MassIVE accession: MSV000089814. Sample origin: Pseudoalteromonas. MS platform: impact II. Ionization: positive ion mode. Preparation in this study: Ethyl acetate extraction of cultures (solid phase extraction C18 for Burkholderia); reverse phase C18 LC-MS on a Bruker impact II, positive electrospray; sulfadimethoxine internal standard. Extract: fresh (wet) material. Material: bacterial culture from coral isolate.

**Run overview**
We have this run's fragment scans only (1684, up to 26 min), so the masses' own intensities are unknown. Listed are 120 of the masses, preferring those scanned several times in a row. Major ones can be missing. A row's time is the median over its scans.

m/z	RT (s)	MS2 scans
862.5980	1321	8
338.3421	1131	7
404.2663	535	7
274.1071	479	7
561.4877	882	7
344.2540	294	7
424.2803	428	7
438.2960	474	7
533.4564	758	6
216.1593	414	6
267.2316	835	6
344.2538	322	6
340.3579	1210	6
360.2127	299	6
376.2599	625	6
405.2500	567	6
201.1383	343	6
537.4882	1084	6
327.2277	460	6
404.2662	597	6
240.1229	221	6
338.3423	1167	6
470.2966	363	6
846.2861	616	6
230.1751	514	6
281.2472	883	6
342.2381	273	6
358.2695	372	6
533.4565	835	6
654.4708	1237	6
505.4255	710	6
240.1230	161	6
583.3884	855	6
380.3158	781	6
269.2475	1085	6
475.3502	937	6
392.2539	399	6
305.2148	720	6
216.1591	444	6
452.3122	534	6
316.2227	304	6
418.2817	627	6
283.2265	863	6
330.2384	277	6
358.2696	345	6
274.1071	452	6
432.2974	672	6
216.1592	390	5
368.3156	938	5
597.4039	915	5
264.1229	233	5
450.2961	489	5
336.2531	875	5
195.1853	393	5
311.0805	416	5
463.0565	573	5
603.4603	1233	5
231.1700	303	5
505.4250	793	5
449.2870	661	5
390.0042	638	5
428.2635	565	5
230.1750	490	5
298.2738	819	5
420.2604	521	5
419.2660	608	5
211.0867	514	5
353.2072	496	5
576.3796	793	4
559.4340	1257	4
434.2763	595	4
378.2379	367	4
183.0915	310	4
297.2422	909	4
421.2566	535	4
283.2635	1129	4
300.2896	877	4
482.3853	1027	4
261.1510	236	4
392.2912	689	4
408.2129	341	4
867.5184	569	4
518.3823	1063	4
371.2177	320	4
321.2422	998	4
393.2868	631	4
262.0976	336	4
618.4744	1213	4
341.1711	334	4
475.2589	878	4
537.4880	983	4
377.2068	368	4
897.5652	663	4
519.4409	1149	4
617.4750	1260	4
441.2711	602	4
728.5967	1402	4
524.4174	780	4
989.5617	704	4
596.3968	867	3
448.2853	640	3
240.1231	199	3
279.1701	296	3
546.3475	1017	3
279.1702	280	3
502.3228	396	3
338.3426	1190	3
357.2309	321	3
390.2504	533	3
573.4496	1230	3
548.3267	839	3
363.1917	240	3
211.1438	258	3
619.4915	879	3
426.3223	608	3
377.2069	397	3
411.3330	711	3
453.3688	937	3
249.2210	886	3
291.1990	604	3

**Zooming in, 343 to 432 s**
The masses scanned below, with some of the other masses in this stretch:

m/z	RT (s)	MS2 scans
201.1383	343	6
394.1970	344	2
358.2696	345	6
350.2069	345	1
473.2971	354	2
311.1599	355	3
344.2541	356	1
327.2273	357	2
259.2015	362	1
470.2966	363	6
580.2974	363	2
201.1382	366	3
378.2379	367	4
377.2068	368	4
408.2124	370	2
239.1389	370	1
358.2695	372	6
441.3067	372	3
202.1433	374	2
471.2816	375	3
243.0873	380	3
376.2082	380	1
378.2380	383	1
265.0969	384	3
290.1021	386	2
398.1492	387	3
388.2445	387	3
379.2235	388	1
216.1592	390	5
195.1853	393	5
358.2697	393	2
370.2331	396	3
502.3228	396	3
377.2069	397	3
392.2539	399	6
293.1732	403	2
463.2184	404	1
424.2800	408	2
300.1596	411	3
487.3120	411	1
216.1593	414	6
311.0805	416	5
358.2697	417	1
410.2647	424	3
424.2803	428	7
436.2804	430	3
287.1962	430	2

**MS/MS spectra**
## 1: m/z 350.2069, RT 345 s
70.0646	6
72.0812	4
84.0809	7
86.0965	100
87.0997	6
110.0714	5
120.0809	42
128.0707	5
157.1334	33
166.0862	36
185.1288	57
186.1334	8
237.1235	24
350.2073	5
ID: [M+H]+ of C18H27N3O4; probably Ile-Ala-Phe, CCC(C)C(N)C(=O)NC(C)C(=O)NC(Cc1ccccc1)C(=O)O or a near isomer. Confidence 0.72.
Annotated peaks:
350.2073 C18H28N3O4+ (precursor)
237.1235 C12H17N2O3+ loss of C6H11NO
185.1288 C9H17N2O2+ loss of C9H11NO2
166.0862 C9H12NO2+ loss of C9H16N2O2
157.1334 C8H17N2O+ loss of C10H11NO3
128.0707 C6H10NO2+
120.0809 C8H10N+
110.0714 C5H8N3+
86.0965 C5H12N+
84.0809 C5H10N+
72.0812 C4H10N+
70.0646 C4H8N+

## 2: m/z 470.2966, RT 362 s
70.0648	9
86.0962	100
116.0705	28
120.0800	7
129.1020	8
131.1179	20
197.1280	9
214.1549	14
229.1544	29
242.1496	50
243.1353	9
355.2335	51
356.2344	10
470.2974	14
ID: C22H40N5O6+; most likely C22H39N5O6 as [M+H]+. No structure assigned. Confidence 0.99.
Annotated peaks:
470.2974 C22H40N5O6+ (precursor)
355.2335 C17H31N4O4+ loss of C5H9NO2
242.1496 C11H20N3O3+
229.1544 C11H21N2O3+
214.1549 C10H20N3O2+
197.1280 C10H17N2O2+
131.1179 C6H15N2O+
129.1020 C6H13N2O+
120.0800 C8H10N+
116.0705 C5H10NO2+
86.0962 C5H12N+
70.0648 C4H8N+

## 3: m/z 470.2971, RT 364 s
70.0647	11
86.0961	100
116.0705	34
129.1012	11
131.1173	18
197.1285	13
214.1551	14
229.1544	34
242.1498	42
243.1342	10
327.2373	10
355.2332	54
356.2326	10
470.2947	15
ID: C22H40N5O6+; most likely C22H39N5O6 as [M+H]+. No structure assigned. Confidence 0.98.
Annotated peaks:
470.2947 C22H40N5O6+ (precursor)
356.2326 C21H30N3O2+
355.2332 C17H31N4O4+ loss of C5H9NO2
243.1342 C11H19N2O4+
242.1498 C11H20N3O3+
229.1544 C11H21N2O3+
214.1551 C10H20N3O2+
197.1285 C10H17N2O2+
131.1173 C6H15N2O+
129.1012 C6H13N2O+
116.0705 C5H10NO2+
86.0961 C5H12N+
70.0647 C4H8N+

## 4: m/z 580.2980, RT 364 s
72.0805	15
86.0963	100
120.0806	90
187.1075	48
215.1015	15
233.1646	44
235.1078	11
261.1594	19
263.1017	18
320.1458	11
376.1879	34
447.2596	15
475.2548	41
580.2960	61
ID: C27H42N5O9+; most likely C27H41N5O9 as [M+H]+. No structure assigned. Confidence 1.00. Likely class: Polypeptides.
Structure candidates for C27H41N5O9 [M+H]+, most likely first:
CC(C)CC(N)C(=O)NC(Cc1ccccc1)C(=O)NC(CC(=O)O)C(=O)NC(C(=O)NC(CO)C(=O)O)C(C)C (in silico) (0.13)
CCC(C)C(N)C(=O)NC(Cc1ccccc1)C(=O)NC(CC(=O)O)C(=O)NC(C(=O)NC(CO)C(=O)O)C(C)C (in silico) (0.05)
not listed (0.82)
Annotated peaks:
580.2960 C27H42N5O9+ (precursor)
475.2548 C24H35N4O6+ loss of C3H7NO3
320.1458 C12H22N3O7+
263.1017 C13H15N2O4+
261.1594 C15H21N2O2+
235.1078 C12H15N2O3+
233.1646 C14H21N2O+
187.1075 C8H15N2O3+
120.0806 C8H10N+
86.0963 C5H12N+
72.0805 C4H10N+

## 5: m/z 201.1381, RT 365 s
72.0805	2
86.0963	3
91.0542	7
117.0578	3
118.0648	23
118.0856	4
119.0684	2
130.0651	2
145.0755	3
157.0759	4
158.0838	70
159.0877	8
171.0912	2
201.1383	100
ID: C13H17N2+; most likely C13H16N2 as [M+H]+. No structure assigned. Confidence 1.00. Likely class: Azoles.
Structure candidates for C13H16N2 [M+H]+, most likely first:
2-butyl-5-phenyl-1H-imidazole, CCCCc1ncc(-c2ccccc2)[nH]1 (0.46)
2-(2-methylpropyl)-5-phenyl-1H-imidazole, CC(C)Cc1ncc(-c2ccccc2)[nH]1 (0.04)
2-butan-2-yl-5-phenyl-1H-imidazole, CCC(C)c1ncc(-c2ccccc2)[nH]1 (0.03)
not listed (0.47)
Annotated peaks:
201.1383 C13H17N2+ (precursor)
158.0838 C10H10N2+•
157.0759 C10H9N2+ loss of C3H8
145.0755 C9H9N2+ loss of C4H8
118.0648 C8H8N+ loss of C5H9N
91.0542 C7H7+ loss of C6H10N2
86.0963 C5H12N+ loss of C8H5N

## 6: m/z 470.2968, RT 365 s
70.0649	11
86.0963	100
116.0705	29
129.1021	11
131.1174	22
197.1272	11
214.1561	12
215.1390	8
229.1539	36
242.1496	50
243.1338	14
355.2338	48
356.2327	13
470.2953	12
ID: C22H40N5O6+; most likely C22H39N5O6 as [M+H]+. No structure assigned. Confidence 0.98.
Annotated peaks:
470.2953 C22H40N5O6+ (precursor)
356.2327 C21H30N3O2+
355.2338 C17H31N4O4+ loss of C5H9NO2
243.1338 C11H19N2O4+
242.1496 C11H20N3O3+
229.1539 C11H21N2O3+
215.1390 C10H19N2O3+
197.1272 C8H15N5O+•
131.1174 C6H15N2O+
129.1021 C6H13N2O+
116.0705 C5H10NO2+
86.0963 C5H12N+
70.0649 C4H8N+

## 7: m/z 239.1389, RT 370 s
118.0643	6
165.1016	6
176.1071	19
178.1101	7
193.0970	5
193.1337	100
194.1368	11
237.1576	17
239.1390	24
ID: [M+H]+ of C12H18N2O3; best candidate, uncertain: NCCCNC(Cc1ccc(O)cc1)C(=O)O. Confidence 0.53.
Structure candidates for C12H18N2O3 [M+H]+, most likely first:
NCCCNC(Cc1ccc(O)cc1)C(=O)O (0.53)
not listed (0.47)
Annotated peaks:
239.1390 C12H19N2O3+ (precursor)
193.1337 C11H17N2O+ loss of CH2O2
193.0970 C10H13N2O2+ loss of C2H6O
176.1071 C11H14NO+ loss of CH5NO2
165.1016 C9H13N2O+ loss of C3H6O2
118.0643 C8H8N+ loss of C4H11NO3

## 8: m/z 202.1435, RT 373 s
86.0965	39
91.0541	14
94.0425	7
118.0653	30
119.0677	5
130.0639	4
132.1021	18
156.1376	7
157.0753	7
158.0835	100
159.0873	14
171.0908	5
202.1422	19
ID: C10H20NO3+; most likely C10H19NO3 as [M+H]+. No structure assigned.

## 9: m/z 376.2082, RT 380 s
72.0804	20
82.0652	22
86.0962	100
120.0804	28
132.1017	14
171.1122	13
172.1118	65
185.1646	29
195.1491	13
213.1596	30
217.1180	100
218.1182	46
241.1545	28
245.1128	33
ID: C16H30N3O7+; most likely C16H29N3O7 as [M+H]+. No structure assigned. Confidence 0.79.
Annotated peaks:
245.1128 C10H17N2O5+ loss of C6H13NO2
241.1545 C12H21N2O3+ loss of C4H9NO4
218.1182 C13H16NO2+
217.1180 C9H17N2O4+ loss of C7H13NO3
213.1596 C11H21N2O2+ loss of C5H9NO5
195.1491 C11H19N2O+ loss of C5H11NO6
185.1646 C10H21N2O+ loss of C6H9NO6
172.1118 C12H14N+
171.1122 C8H15N2O2+
132.1017 C6H14NO2+
120.0804 C8H10N+
86.0962 C5H12N+
82.0652 C5H8N+
72.0804 C4H10N+

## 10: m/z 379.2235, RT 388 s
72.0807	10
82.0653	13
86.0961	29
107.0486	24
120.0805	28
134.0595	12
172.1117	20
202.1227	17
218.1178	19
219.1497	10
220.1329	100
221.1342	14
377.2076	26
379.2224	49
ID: Ranked ion formulas (unconfirmed): C20H31N2O5+, score 0.25. Small ions: 172.1117 C12H14N+, 120.0805 C8H10N+, 86.0961 C5H12N+, 82.0653 C5H8N+, 72.0807 C4H10N+. Commonly read as 120.0805 (phenylalanine immonium), 86.0961 (leucine or isoleucine immonium), though other structures fit.

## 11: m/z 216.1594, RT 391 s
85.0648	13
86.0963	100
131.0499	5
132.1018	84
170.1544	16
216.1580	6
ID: C11H22NO3+; most likely C11H21NO3 as [M+H]+. No structure assigned. Confidence 1.00. Likely class: Carboxylic acids and derivatives.
Structure candidates for C11H21NO3 [M+H]+, most likely first:
4-methyl-2-(3-methylbutanoylamino)pentanoic acid, CC(C)CC(=O)NC(CC(C)C)C(=O)O (in silico) (0.05)
4-methyl-2-(2-methylbutanoylamino)pentanoic acid, CCC(C)C(=O)NC(CC(C)C)C(=O)O (0.05)
not listed (0.90)
Annotated peaks:
216.1580 C11H22NO3+ (precursor)
170.1544 C10H20NO+ loss of CH2O2
132.1018 C6H14NO2+ loss of C5H8O
86.0963 C5H12N+ loss of C6H10O3
85.0648 C5H9O+ loss of C6H13NO2

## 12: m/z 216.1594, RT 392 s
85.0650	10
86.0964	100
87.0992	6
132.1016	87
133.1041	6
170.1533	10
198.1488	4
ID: C11H22NO3+; most likely C11H21NO3 as [M+H]+. No structure assigned. Confidence 1.00. Likely class: Carboxylic acids and derivatives.
Structure candidates for C11H21NO3 [M+H]+, most likely first:
4-methyl-2-(3-methylbutanoylamino)pentanoic acid, CC(C)CC(=O)NC(CC(C)C)C(=O)O (in silico) (0.05)
4-methyl-2-(2-methylbutanoylamino)pentanoic acid, CCC(C)C(=O)NC(CC(C)C)C(=O)O (0.05)
not listed (0.90)
Annotated peaks:
198.1488 C11H20NO2+ loss of H2O
170.1533 C10H20NO+ loss of CH2O2
132.1016 C6H14NO2+ loss of C5H8O
86.0964 C5H12N+ loss of C6H10O3
85.0650 C5H9O+ loss of C6H13NO2

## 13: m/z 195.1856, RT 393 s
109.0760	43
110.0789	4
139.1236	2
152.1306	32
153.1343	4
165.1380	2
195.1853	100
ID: The ion is C12H23N2+. Confidence 1.00.
Annotated peaks:
195.1853 C12H23N2+ (precursor)
139.1236 C8H15N2+ loss of C4H8
109.0760 C6H9N2+ loss of C6H14

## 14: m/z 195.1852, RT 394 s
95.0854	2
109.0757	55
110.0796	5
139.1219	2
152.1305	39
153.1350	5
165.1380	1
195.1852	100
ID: The ion is C12H23N2+. Confidence 1.00. Likely class: Azoles.
Annotated peaks:
195.1852 C12H23N2+ (precursor)
109.0757 C6H9N2+ loss of C6H14

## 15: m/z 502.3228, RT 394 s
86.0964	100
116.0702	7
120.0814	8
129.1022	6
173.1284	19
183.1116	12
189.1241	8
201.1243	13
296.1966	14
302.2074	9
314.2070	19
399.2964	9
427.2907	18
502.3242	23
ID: C23H44N5O7+; most likely C23H43N5O7 as [M+H]+. No structure assigned. Confidence 0.99.
Annotated peaks:
502.3242 C23H44N5O7+ (precursor)
427.2907 C21H39N4O5+ loss of C2H5NO2
399.2964 C20H39N4O4+ loss of C3H5NO3
314.2070 C15H28N3O4+ loss of C8H16N2O3
302.2074 C14H28N3O4+
296.1966 C15H26N3O3+
189.1241 C8H17N2O3+
183.1116 C7H13N5O+•
173.1284 C8H17N2O2+
129.1022 C6H13N2O+
120.0814 C8H10N+
116.0702 C5H10NO2+
86.0964 C5H12N+

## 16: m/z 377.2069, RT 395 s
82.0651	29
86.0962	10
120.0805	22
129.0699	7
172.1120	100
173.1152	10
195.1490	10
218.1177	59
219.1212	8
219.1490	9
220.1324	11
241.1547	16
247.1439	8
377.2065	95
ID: C20H29N2O5+; most likely C20H28N2O5 as [M+H]+. No structure assigned. Confidence 0.95. Likely class: Carboxylic acids and derivatives.
Annotated peaks:
377.2065 C20H29N2O5+ (precursor)
247.1439 C14H19N2O2+ loss of C6H10O3
241.1547 C12H21N2O3+ loss of C8H8O2
220.1324 C13H18NO2+ loss of C7H11NO3
219.1490 C13H19N2O+ loss of C7H10O4
218.1177 C13H16NO2+ loss of C7H13NO3
195.1490 C11H19N2O+ loss of C9H10O4
172.1120 C12H14N+
129.0699 C10H9+
120.0805 C8H10N+
86.0962 C5H12N+
82.0651 C5H8N+

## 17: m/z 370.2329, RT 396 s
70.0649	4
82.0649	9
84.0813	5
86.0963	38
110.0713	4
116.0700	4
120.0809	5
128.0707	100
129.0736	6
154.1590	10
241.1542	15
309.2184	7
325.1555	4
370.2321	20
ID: Ranked ion formulas (unconfirmed): C18H32N3O5+, score 0.65. Top candidate: [M+H]+ of C18H31N3O5. If C18H32N3O5+: assigned product ions: 309.2184 C17H29N2O3+, 241.1542 C12H21N2O3+, 154.1590 C10H20N+, 128.0707 C6H10NO2+, 120.0809 C8H10N+, 110.0713 C5H8N3+, 86.0963 C5H12N+, 84.0813 C5H10N+, 82.0649 C5H8N+, 70.0649 C4H8N+.

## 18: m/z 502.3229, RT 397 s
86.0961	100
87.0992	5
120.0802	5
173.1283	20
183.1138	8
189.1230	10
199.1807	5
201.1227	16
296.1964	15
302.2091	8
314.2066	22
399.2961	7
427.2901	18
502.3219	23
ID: C23H44N5O7+; most likely C23H43N5O7 as [M+H]+. No structure assigned. Confidence 1.00. Likely class: Polypeptides.
Annotated peaks:
502.3219 C23H44N5O7+ (precursor)
427.2901 C21H39N4O5+ loss of C2H5NO2
399.2961 C20H39N4O4+ loss of C3H5NO3
314.2066 C15H28N3O4+ loss of C8H16N2O3
296.1964 C15H26N3O3+
201.1227 C9H17N2O3+
199.1807 C11H23N2O+
189.1230 C8H17N2O3+
173.1283 C8H17N2O2+
120.0802 C8H10N+
86.0961 C5H12N+

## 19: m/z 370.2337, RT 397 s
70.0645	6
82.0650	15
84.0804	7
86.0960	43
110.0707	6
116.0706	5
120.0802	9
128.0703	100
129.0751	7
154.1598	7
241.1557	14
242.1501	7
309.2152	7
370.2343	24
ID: The ion is C18H32N3O5+. This ion alone may not settle the call. Confidence 0.94.
Annotated peaks:
370.2343 C18H32N3O5+ (precursor)
242.1501 C11H20N3O3+ loss of C7H12O2
154.1598 C10H20N+
128.0703 C6H10NO2+
120.0802 C8H10N+
116.0706 C5H10NO2+
110.0707 C5H8N3+
86.0960 C5H12N+
84.0804 C5H10N+
82.0650 C5H8N+
70.0645 C4H8N+

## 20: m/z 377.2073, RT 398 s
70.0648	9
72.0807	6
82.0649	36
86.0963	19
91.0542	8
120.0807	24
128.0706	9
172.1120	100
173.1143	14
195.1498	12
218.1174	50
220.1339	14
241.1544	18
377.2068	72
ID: C20H29N2O5+; most likely C20H28N2O5 as [M+H]+. No structure assigned. Confidence 0.95. Likely class: Carboxylic acids and derivatives.
Annotated peaks:
377.2068 C20H29N2O5+ (precursor)
241.1544 C12H21N2O3+ loss of C8H8O2
220.1339 C13H18NO2+ loss of C7H11NO3
218.1174 C13H16NO2+ loss of C7H13NO3
195.1498 C11H19N2O+ loss of C9H10O4
172.1120 C12H14N+
128.0706 C6H10NO2+
120.0807 C8H10N+
91.0542 C7H7+
86.0963 C5H12N+
82.0649 C5H8N+
72.0807 C4H10N+
70.0648 C4H8N+

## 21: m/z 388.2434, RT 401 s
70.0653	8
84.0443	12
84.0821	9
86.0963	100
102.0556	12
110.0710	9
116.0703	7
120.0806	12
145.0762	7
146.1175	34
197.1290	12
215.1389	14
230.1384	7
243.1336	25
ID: C18H34N3O6+; most likely C18H33N3O6 as [M+H]+. No structure assigned. Confidence 0.97. Likely class: Polypeptides.
Annotated peaks:
243.1336 C11H19N2O4+ loss of C7H15NO2
230.1384 C11H20NO4+ loss of C7H14N2O2
215.1389 C10H19N2O3+ loss of C8H15NO3
197.1290 C10H17N2O2+ loss of C8H17NO4
146.1175 C7H16NO2+
145.0762 C9H9N2+
120.0806 C8H10N+
116.0703 C5H10NO2+
110.0710 C5H8N3+
102.0556 C4H8NO2+
86.0963 C5H12N+
84.0443 C4H6NO+
70.0653 C4H8N+

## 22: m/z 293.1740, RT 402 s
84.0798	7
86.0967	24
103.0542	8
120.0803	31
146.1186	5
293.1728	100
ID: Small ions: 120.0803 C8H10N+, 103.0542 C8H7+, 86.0967 C5H12N+. Commonly read as 120.0803 (phenylalanine immonium), 86.0967 (leucine or isoleucine immonium), though other structures fit.

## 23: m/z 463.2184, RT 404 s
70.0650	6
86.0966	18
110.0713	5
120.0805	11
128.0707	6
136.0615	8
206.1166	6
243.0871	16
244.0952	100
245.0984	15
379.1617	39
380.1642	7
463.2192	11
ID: Ion formula probably C22H31N4O7+. This spectrum alone may not be enough to confirm it. Confidence 0.54.
Annotated peaks:
463.2192 C22H31N4O7+ (precursor)
379.1617 C17H23N4O6+ loss of C5H8O
244.0952 C12H12N4O2+•
206.1166 C12H16NO2+
128.0707 C6H10NO2+
120.0805 C8H10N+
110.0713 C5H8N3+
86.0966 C5H12N+
70.0650 C4H8N+

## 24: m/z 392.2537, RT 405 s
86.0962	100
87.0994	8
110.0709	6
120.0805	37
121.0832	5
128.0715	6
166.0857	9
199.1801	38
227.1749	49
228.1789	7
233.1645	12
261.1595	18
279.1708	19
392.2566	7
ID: C21H34N3O4+; most likely C21H33N3O4 as [M+H]+. No structure assigned. Confidence 0.99. Likely class: Polypeptides.
Structure candidates for C21H33N3O4 [M+H]+, most likely first:
Leu-Leu-Phe, CC(C)CC(N)C(=O)NC(CC(C)C)C(=O)NC(Cc1ccccc1)C(=O)O (0.14)
Ile-Leu-Phe, CCC(C)C(N)C(=O)NC(CC(C)C)C(=O)NC(Cc1ccccc1)C(=O)O (0.05)
Ile-Ile-Phe, CCC(C)C(N)C(=O)NC(C(=O)NC(Cc1ccccc1)C(=O)O)C(C)CC (0.04)
Leu-Ile-Phe, CCC(C)C(NC(=O)C(N)CC(C)C)C(=O)NC(Cc1ccccc1)C(=O)O (0.03)
not listed (0.74)
Annotated peaks:
392.2566 C21H34N3O4+ (precursor)
279.1708 C15H23N2O3+ loss of C6H11NO
261.1595 C15H21N2O2+ loss of C6H13NO2
233.1645 C14H21N2O+ loss of C7H13NO3
227.1749 C12H23N2O2+ loss of C9H11NO2
199.1801 C11H23N2O+ loss of C10H11NO3
166.0857 C9H12NO2+
128.0715 C6H10NO2+
120.0805 C8H10N+
110.0709 C5H8N3+
86.0962 C5H12N+

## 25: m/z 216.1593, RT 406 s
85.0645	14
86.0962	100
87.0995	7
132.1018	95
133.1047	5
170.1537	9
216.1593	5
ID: C11H22NO3+; most likely C11H21NO3 as [M+H]+. No structure assigned. Confidence 1.00. Likely class: Carboxylic acids and derivatives.
Structure candidates for C11H21NO3 [M+H]+, most likely first:
4-methyl-2-(3-methylbutanoylamino)pentanoic acid, CC(C)CC(=O)NC(CC(C)C)C(=O)O (in silico) (0.05)
4-methyl-2-(2-methylbutanoylamino)pentanoic acid, CCC(C)C(=O)NC(CC(C)C)C(=O)O (0.05)
not listed (0.90)
Annotated peaks:
216.1593 C11H22NO3+ (precursor)
170.1537 C10H20NO+ loss of CH2O2
132.1018 C6H14NO2+ loss of C5H8O
86.0962 C5H12N+ loss of C6H10O3
85.0645 C5H9O+ loss of C6H13NO2

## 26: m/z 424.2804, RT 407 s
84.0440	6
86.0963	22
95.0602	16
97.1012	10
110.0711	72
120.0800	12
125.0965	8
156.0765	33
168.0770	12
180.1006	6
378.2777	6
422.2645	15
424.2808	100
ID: C22H38N3O5+; most likely C22H37N3O5 as [M+H]+. No structure assigned. Confidence 0.94.
Structure candidates for C22H37N3O5 [M+H]+, most likely first:
O=C(O)CCCCCCCCCCCCCCC(=O)NC(Cc1cnc[nH]1)C(=O)O (in silico) (0.13)
CCCCCCCC(=O)OCCCCCCCC(=O)NC(Cc1cnc[nH]1)C(=O)O (in silico) (0.03)
not listed (0.84)
Annotated peaks:
424.2808 C22H38N3O5+ (precursor)
168.0770 C7H10N3O2+
156.0765 C6H10N3O2+
125.0965 C8H13O+
120.0800 C8H10N+
110.0711 C5H8N3+
97.1012 C7H13+
95.0602 C5H7N2+
86.0963 C5H12N+
84.0440 C4H6NO+

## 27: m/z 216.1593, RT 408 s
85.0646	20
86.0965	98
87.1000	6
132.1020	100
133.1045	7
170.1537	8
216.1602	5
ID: C11H22NO3+; most likely C11H21NO3 as [M+H]+. No structure assigned. Confidence 1.00. Likely class: Carboxylic acids and derivatives.
Structure candidates for C11H21NO3 [M+H]+, most likely first:
4-methyl-2-(3-methylbutanoylamino)pentanoic acid, CC(C)CC(=O)NC(CC(C)C)C(=O)O (in silico) (0.05)
4-methyl-2-(2-methylbutanoylamino)pentanoic acid, CCC(C)C(=O)NC(CC(C)C)C(=O)O (0.05)
not listed (0.90)
Annotated peaks:
216.1602 C11H22NO3+ (precursor)
170.1537 C10H20NO+ loss of CH2O2
132.1020 C6H14NO2+ loss of C5H8O
86.0965 C5H12N+ loss of C6H10O3
85.0646 C5H9O+ loss of C6H13NO2

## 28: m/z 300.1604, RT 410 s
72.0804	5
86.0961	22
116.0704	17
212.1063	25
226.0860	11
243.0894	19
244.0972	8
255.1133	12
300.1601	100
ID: The ion is C18H22NO3+. Confidence 1.00.
Annotated peaks:
300.1601 C18H22NO3+ (precursor)
244.0972 C14H14NO3+ loss of C4H8
243.0894 C14H13NO3+•
226.0860 C14H12NO2+ loss of C4H10O
212.1063 C14H14NO+ loss of C4H8O2
116.0704 C5H10NO2+ loss of C13H12O
86.0961 C5H12N+
72.0804 C4H10N+

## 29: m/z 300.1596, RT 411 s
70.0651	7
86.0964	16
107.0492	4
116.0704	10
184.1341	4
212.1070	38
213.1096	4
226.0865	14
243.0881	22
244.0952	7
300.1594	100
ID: The ion is C18H22NO3+. Confidence 1.00.
Annotated peaks:
300.1594 C18H22NO3+ (precursor)
243.0881 C14H13NO3+•
226.0865 C14H12NO2+ loss of C4H10O
212.1070 C14H14NO+ loss of C4H8O2
116.0704 C5H10NO2+ loss of C13H12O
107.0492 C7H7O+ loss of C11H15NO2
86.0964 C5H12N+
70.0651 C4H8N+

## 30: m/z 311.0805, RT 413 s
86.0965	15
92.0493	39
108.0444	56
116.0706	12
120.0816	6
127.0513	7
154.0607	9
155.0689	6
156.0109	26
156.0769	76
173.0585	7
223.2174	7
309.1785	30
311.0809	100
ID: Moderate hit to Sulfadimethoxine, COc1cc(NS(=O)(=O)c2ccc(N)cc2)nc(OC)n1; C12H14N4O4S as [M+H]+. The formula is firmer than the structure. Ambiguous: Sulfadoxine (COc1ncnc(NS(=O)(=O)c2ccc(N)cc2)c1OC) fits too.
Annotated peaks:
311.0809 C12H15N4O4S+ (precursor)
156.0769 C6H10N3O2+ loss of C6H5NO2S
156.0109 C6H6NO2S+ loss of C6H9N3O2
154.0607 C6H8N3O2+ loss of C6H7NO2S
108.0444 C6H6NO+
92.0493 C6H6N+

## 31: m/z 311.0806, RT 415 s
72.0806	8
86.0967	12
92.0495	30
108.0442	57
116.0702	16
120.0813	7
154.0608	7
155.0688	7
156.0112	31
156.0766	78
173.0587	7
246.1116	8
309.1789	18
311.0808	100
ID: C12H14N4O4S, [M+H]+: Sulfadimethoxine or an isomer (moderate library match). COc1cc(NS(=O)(=O)c2ccc(N)cc2)nc(OC)n1 Ambiguous: Sulfadoxine (COc1ncnc(NS(=O)(=O)c2ccc(N)cc2)c1OC) fits too. Class: Benzenoids / Benzene and substituted derivatives.
Annotated peaks:
311.0808 C12H15N4O4S+ (precursor)
156.0766 C6H10N3O2+ loss of C6H5NO2S
156.0112 C6H6NO2S+ loss of C6H9N3O2
154.0608 C6H8N3O2+ loss of C6H7NO2S
108.0442 C6H6NO+
92.0495 C6H6N+

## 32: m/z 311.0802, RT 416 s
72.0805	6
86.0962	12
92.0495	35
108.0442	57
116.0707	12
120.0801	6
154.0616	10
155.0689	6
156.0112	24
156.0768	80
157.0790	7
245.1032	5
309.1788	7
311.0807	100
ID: Level 3: C12H14N4O4S | [M+H]+ | Sulfadimethoxine or isomer | COc1cc(NS(=O)(=O)c2ccc(N)cc2)nc(OC)n1 Could also be Sulfadoxine (COc1ncnc(NS(=O)(=O)c2ccc(N)cc2)c1OC). Class: Benzenoids > Benzene and substituted derivatives.
Annotated peaks:
311.0807 C12H15N4O4S+ (precursor)
245.1032 C12H13N4O2+ loss of H2O2S
156.0768 C6H10N3O2+ loss of C6H5NO2S
156.0112 C6H6NO2S+ loss of C6H9N3O2
154.0616 C6H8N3O2+ loss of C6H7NO2S
108.0442 C6H6NO+
92.0495 C6H6N+

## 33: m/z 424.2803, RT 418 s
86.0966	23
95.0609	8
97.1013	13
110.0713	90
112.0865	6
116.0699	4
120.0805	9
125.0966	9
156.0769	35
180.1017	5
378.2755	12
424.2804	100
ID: C22H38N3O5+; most likely C22H37N3O5 as [M+H]+. No structure assigned. Confidence 0.96. Likely class: Carboxylic acids and derivatives.
Structure candidates for C22H37N3O5 [M+H]+, most likely first:
O=C(O)CCCCCCCCCCCCCCC(=O)NC(Cc1cnc[nH]1)C(=O)O (in silico) (0.13)
CCCCCCCC(=O)OCCCCCCCC(=O)NC(Cc1cnc[nH]1)C(=O)O (in silico) (0.03)
not listed (0.84)
Annotated peaks:
424.2804 C22H38N3O5+ (precursor)
378.2755 C21H36N3O3+ loss of CH2O2
180.1017 C10H14NO2+
156.0769 C6H10N3O2+
125.0966 C8H13O+
120.0805 C8H10N+
116.0699 C5H10NO2+
112.0865 C5H10N3+
110.0713 C5H8N3+
97.1013 C7H13+
95.0609 C5H7N2+
86.0966 C5H12N+

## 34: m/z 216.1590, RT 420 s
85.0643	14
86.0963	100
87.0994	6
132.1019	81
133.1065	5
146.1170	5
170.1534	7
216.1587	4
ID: C11H22NO3+; most likely C11H21NO3 as [M+H]+. No structure assigned. Confidence 1.00.
Structure candidates for C11H21NO3 [M+H]+, most likely first:
4-methyl-2-(3-methylbutanoylamino)pentanoic acid, CC(C)CC(=O)NC(CC(C)C)C(=O)O (in silico) (0.05)
4-methyl-2-(2-methylbutanoylamino)pentanoic acid, CCC(C)C(=O)NC(CC(C)C)C(=O)O (0.05)
not listed (0.90)
Annotated peaks:
216.1587 C11H22NO3+ (precursor)
170.1534 C10H20NO+ loss of CH2O2
146.1170 C7H16NO2+ loss of C4H6O
132.1019 C6H14NO2+ loss of C5H8O
86.0963 C5H12N+ loss of C6H10O3
85.0643 C5H9O+ loss of C6H13NO2

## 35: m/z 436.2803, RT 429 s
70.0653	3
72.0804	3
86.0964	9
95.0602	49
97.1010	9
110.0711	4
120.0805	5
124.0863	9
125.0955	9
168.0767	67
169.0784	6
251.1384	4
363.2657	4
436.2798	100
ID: Ranked ion formulas (unconfirmed): C23H38N3O5+, score 0.74. Top candidate: [M+H]+ of C23H37N3O5. If C23H38N3O5+: assigned product ions: 251.1384 C13H19N2O3+, 168.0767 C7H10N3O2+, 125.0955 C8H13O+, 124.0863 C6H10N3+, 120.0805 C8H10N+, 110.0711 C5H8N3+, 97.1010 C7H13+, 95.0602 C5H7N2+, 86.0964 C5H12N+, 72.0804 C4H10N+, 70.0653 C4H8N+.

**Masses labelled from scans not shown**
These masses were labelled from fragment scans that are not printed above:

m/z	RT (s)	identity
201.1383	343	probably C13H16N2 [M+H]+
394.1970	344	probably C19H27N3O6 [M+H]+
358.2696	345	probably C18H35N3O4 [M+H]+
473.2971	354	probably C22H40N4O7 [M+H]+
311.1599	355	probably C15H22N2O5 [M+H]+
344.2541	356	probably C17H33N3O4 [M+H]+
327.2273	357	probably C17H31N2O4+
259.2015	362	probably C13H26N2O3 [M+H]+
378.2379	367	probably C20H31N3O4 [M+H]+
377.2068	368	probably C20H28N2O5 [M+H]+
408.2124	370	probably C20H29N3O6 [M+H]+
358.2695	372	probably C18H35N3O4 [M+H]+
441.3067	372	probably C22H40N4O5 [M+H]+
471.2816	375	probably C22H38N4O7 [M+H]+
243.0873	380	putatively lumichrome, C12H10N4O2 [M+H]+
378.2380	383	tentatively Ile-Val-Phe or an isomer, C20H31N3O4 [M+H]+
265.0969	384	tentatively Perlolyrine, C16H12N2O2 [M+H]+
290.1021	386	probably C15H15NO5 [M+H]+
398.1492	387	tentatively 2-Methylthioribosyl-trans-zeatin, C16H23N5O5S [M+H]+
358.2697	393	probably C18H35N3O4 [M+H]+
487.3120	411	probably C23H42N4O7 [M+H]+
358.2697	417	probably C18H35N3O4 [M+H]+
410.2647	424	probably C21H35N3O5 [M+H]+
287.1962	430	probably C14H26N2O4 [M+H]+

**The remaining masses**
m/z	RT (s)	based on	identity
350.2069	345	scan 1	likely Ile-Ala-Phe or an isomer, C18H27N3O4 [M+H]+
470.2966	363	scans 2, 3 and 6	probably C22H39N5O6 [M+H]+
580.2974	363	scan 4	probably C27H41N5O9 [M+H]+
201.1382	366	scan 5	probably C13H16N2 [M+H]+
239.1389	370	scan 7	tentatively NCCCNC(Cc1ccc(O)cc1)C(=O)O, C12H18N2O3 [M+H]+
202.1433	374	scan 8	probably C10H19NO3 [M+H]+
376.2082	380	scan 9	probably C16H29N3O7 [M+H]+
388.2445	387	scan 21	probably C18H33N3O6 [M+H]+
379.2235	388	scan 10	unknown
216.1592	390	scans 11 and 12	probably C11H21NO3 [M+H]+
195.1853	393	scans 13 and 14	C12H23N2+
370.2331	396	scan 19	probably C18H32N3O5+
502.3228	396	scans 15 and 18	probably C23H43N5O7 [M+H]+
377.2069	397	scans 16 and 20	probably C20H28N2O5 [M+H]+
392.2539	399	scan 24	probably C21H33N3O4 [M+H]+
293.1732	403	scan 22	unknown
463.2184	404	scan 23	tentatively C22H31N4O7+
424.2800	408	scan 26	probably C22H37N3O5 [M+H]+
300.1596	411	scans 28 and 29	C18H22NO3+
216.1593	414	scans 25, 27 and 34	probably C11H21NO3 [M+H]+
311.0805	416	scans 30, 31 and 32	tentatively Sulfadimethoxine or an isomer, C12H14N4O4S [M+H]+, often an added standard
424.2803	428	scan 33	probably C22H37N3O5 [M+H]+
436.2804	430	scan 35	unknown